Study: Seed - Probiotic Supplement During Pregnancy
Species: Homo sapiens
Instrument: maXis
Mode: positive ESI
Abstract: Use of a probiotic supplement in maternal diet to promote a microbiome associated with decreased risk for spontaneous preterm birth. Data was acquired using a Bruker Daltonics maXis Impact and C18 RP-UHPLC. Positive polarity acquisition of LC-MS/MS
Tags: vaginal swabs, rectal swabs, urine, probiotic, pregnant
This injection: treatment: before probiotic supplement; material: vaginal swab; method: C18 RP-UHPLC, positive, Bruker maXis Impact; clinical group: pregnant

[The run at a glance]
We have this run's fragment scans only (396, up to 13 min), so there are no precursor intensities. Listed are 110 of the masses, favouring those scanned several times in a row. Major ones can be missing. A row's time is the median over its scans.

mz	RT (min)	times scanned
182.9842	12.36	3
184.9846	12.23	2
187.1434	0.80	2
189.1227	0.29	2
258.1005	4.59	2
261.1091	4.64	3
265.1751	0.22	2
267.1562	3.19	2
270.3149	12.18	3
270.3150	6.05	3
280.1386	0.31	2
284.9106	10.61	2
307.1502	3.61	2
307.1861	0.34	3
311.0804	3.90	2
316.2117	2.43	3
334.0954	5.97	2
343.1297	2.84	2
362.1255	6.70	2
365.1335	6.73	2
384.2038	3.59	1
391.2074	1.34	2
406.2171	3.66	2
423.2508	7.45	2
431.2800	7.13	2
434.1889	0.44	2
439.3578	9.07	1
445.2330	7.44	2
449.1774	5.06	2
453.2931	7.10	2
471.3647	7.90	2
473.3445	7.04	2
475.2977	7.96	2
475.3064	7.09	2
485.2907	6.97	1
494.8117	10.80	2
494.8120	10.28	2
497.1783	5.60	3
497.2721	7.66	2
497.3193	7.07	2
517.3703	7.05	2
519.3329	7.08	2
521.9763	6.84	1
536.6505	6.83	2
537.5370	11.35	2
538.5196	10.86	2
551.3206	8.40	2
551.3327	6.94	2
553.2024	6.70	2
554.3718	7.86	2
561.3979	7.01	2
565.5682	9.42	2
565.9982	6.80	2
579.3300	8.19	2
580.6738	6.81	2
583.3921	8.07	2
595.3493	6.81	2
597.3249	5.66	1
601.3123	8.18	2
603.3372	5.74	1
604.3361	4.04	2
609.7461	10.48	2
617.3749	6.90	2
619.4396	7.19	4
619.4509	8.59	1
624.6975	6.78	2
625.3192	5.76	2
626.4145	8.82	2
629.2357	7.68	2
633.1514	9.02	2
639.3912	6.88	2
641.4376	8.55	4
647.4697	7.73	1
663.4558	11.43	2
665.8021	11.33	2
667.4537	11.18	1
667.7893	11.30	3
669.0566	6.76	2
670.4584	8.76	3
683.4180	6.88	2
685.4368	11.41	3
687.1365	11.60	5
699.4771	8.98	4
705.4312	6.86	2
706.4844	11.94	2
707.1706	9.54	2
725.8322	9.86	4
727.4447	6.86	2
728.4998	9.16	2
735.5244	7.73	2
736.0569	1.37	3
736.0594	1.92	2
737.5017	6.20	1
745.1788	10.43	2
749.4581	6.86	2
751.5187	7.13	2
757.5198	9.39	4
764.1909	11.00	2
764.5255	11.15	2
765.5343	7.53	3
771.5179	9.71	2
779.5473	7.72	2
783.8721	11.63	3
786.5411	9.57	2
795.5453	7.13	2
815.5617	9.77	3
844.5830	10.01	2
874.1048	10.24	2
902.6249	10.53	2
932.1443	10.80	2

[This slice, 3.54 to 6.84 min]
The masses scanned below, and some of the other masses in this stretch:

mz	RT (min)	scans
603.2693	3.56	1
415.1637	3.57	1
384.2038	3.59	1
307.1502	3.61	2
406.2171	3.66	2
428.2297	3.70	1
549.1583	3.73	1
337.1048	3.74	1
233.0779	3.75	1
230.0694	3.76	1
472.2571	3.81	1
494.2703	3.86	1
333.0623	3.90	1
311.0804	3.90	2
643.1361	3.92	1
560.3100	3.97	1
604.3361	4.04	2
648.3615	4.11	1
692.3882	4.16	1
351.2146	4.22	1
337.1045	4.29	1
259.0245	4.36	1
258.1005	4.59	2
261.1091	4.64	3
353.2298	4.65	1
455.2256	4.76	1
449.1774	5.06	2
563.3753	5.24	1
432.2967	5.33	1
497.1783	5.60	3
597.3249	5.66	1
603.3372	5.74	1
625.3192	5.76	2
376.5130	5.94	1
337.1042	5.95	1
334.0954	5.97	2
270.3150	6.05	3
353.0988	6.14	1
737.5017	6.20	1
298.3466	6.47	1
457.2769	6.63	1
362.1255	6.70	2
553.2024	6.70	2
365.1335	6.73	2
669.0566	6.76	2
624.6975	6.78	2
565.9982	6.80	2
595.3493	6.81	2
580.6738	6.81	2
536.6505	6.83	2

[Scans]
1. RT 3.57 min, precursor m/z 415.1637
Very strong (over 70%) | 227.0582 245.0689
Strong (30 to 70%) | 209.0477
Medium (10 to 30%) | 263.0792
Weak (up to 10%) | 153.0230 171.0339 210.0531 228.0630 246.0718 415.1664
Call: Likely metal adduct ion. This scan alone may not settle the call.

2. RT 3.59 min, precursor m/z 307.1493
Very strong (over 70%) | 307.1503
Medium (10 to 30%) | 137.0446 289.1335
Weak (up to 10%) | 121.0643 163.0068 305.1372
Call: Ion formula probably C15H24NaO5+. This scan alone may not settle the call.

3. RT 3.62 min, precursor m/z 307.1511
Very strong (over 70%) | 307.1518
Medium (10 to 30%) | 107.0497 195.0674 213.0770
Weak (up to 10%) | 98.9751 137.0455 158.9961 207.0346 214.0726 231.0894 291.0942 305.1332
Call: Ion formula probably C15H24NaO5+. This scan alone may not settle the call.

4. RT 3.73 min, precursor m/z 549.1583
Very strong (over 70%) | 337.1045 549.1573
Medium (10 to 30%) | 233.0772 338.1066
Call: Likely formula C24H30O13 ([M+Na]+, ion C24H30NaO13+). Another ion of the same compound would help confirm this.

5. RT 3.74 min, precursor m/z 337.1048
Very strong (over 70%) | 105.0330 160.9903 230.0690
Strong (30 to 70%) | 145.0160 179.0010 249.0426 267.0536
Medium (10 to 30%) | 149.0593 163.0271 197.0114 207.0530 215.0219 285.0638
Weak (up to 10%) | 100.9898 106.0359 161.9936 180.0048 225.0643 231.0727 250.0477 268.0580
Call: Ion formula probably C18H18NaO5+. The call may need more than this one scan. Much of the strong signal is not assigned to this ion.

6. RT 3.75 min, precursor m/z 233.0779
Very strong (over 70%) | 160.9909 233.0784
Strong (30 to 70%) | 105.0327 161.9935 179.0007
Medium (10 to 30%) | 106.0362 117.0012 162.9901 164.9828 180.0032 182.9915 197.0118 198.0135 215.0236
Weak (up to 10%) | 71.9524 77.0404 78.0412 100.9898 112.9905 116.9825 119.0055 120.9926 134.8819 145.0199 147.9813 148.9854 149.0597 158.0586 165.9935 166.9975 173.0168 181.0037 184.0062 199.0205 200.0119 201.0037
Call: Composition C11H14NaO4+; not identified further. Much of the strong signal is not assigned to this ion.

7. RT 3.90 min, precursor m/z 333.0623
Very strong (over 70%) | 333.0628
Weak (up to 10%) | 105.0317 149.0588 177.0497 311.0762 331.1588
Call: Tentatively Sulfadimethoxine, COc1cc(NS(=O)(=O)c2ccc(N)cc2)nc(OC)n1 (C12H14N4O4S, [M+Na]+). Another ion of the same compound would help confirm this.

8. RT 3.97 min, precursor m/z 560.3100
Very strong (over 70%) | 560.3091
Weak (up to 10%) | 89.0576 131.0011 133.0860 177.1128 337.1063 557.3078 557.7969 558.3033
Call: Composition C27H46NO11+; not identified further. This scan alone may not settle the call.

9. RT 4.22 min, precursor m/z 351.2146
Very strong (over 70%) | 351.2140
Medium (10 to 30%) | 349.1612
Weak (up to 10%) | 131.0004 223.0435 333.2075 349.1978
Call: Ion formula probably C18H32NaO5+. This scan alone may not settle the call.

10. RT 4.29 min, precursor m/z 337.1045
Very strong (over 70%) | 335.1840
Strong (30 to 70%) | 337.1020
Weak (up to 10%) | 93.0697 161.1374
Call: Composition C18H18NaO5+; not identified further. Another ion of the same compound would help confirm this. Much of the strong signal is not assigned to this ion.

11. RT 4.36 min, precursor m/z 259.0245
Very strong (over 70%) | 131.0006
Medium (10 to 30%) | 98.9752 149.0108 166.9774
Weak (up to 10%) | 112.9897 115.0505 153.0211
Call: Likely metal adduct ion.

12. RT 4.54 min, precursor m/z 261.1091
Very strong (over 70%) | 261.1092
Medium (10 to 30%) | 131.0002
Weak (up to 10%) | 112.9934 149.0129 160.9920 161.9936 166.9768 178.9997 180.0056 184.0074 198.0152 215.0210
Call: Ion formula probably C13H18NaO4+. Another ion of the same compound would help confirm this.

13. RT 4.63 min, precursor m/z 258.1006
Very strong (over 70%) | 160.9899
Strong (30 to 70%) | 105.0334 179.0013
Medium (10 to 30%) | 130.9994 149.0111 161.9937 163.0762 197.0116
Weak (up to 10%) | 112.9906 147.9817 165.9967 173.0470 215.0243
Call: Likely metal adduct ion.

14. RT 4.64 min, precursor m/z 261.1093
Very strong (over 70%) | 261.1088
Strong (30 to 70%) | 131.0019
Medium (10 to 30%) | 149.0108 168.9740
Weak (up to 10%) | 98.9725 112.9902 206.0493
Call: Composition C13H18NaO4+; not identified further. Another ion of the same compound would help confirm this.

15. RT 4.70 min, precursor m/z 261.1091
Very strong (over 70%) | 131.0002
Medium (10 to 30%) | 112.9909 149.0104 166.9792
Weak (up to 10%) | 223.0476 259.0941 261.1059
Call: Probably not a sample metabolite as such: calcium adduct ion, CaC7H22N2O4Na+.

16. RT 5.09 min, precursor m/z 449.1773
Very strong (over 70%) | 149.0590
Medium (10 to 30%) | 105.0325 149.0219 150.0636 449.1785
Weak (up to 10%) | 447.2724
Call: Ion formula probably C21H30NaO9+. This scan alone may not settle the call.

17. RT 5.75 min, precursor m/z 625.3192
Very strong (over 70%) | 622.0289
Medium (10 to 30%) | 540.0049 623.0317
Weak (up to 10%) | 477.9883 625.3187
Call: Ion formula probably C30H50NaO12+. Another ion of the same compound would help confirm this. Much of the strong signal is not assigned to this ion.

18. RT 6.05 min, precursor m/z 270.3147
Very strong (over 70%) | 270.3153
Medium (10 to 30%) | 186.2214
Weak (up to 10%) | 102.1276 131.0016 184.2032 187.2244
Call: Composition C18H40N+; not identified further. This scan alone may not settle the call.

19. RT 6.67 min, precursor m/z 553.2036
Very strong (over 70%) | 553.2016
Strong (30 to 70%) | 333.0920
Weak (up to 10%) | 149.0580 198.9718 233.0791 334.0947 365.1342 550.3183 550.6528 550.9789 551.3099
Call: Ion formula probably C28H34NaO10+. This scan alone may not settle the call.

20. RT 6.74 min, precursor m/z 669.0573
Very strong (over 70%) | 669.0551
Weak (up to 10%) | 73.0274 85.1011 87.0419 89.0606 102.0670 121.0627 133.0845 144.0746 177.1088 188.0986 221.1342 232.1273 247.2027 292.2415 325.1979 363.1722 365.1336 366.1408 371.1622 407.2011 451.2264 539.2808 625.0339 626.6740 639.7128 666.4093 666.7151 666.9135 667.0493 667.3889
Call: Low-mass fragments fit 89.0606 C4H9O2+, 85.1011 C6H13+, 73.0274 C3H5O2+. Often a marker: 89.0606 (polyethylene glycol unit); isomers are possible.

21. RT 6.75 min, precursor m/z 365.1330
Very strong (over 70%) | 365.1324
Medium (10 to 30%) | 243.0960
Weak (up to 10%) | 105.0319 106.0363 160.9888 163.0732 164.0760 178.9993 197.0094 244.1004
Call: Composition C20H22NaO5+; not identified further.

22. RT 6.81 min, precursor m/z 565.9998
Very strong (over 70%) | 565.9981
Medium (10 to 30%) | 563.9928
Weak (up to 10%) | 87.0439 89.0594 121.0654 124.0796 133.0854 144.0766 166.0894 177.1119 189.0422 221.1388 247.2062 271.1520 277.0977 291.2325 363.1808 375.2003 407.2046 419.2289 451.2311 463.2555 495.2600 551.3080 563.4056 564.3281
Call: Low-mass fragments fit 89.0594 C4H9O2+, 87.0439 C4H7O2+. Often a marker: 89.0594 (polyethylene glycol unit); isomers are possible.

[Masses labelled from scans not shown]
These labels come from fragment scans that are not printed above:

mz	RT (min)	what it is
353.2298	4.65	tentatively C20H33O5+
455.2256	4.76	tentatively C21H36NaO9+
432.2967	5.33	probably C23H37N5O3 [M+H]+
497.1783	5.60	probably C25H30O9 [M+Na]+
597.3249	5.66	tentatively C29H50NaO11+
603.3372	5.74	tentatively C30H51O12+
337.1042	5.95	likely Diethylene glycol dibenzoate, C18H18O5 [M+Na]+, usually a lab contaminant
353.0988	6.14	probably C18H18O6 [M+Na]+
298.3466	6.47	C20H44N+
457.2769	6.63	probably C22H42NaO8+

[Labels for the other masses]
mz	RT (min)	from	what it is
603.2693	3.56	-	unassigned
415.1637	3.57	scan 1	probably a metal adduct ion
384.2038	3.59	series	likely an ethoxylated polymer, one of a series 44.026 Da apart in neutral mass
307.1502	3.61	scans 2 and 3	tentatively C15H24NaO5+
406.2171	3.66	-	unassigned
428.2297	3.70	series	likely an ethoxylated polymer, one of a series 44.026 Da apart in neutral mass
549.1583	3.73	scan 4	probably C24H30O13 [M+Na]+
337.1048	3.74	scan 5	tentatively C18H18NaO5+ (the spectrum may be mixed)
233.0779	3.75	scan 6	probably C11H14NaO4+ (the spectrum may be mixed)
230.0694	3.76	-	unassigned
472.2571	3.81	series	likely an ethoxylated polymer, one of a series 44.026 Da apart in neutral mass
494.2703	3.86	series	likely an ethoxylated polymer, one of a series 44.026 Da apart in neutral mass
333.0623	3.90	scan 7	tentatively Sulfadimethoxine, C12H14N4O4S [M+Na]+, often an added standard
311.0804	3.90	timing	probably [M+H]+ of the molecule that gives 333.0623 (tentatively Sulfadimethoxine), often an added standard
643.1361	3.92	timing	probably [2M+Na]+ of the molecule that gives 333.0623 (tentatively Sulfadimethoxine), often an added standard
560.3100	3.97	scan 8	probably C27H46NO11+, in a PEG-type series, so probably a contaminant
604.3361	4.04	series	likely an ethoxylated polymer, one of a series 44.026 Da apart in neutral mass
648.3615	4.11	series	likely an ethoxylated polymer, one of a series 44.026 Da apart in neutral mass
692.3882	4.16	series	likely an ethoxylated polymer, one of a series 44.026 Da apart in neutral mass
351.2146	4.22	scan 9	tentatively C18H32NaO5+
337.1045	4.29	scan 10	probably C18H18NaO5+ (the spectrum may be mixed)
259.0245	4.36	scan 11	probably a metal adduct ion
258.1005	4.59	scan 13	probably a metal adduct ion
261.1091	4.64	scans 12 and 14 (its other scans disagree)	tentatively C13H18NaO4+
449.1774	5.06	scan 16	tentatively C21H30NaO9+
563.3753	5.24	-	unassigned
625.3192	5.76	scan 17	tentatively C30H50NaO12+ (the spectrum may be mixed)
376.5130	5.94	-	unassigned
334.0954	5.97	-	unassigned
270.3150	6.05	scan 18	probably C18H40N+
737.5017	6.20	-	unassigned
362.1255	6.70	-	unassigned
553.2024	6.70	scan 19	tentatively C28H34NaO10+
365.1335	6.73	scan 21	probably C20H22NaO5+
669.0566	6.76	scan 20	unassigned
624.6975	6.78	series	likely an ethoxylated polymer, one of a series 44.026 Da apart in neutral mass
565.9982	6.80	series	likely an ethoxylated polymer, one of a series 44.026 Da apart in neutral mass
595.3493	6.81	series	likely an ethoxylated polymer, one of a series 44.026 Da apart in neutral mass
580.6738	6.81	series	likely an ethoxylated polymer, one of a series 44.026 Da apart in neutral mass
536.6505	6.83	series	likely an ethoxylated polymer, one of a series 44.026 Da apart in neutral mass

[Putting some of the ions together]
- At 3.90 min, 3 masses probably come from one molecule, tentatively Sulfadimethoxine (C12H14N4O4S), often an added standard: 333.0623 [M+Na]+, 311.0804 [M+H]+ and 643.1361 [2M+Na]+.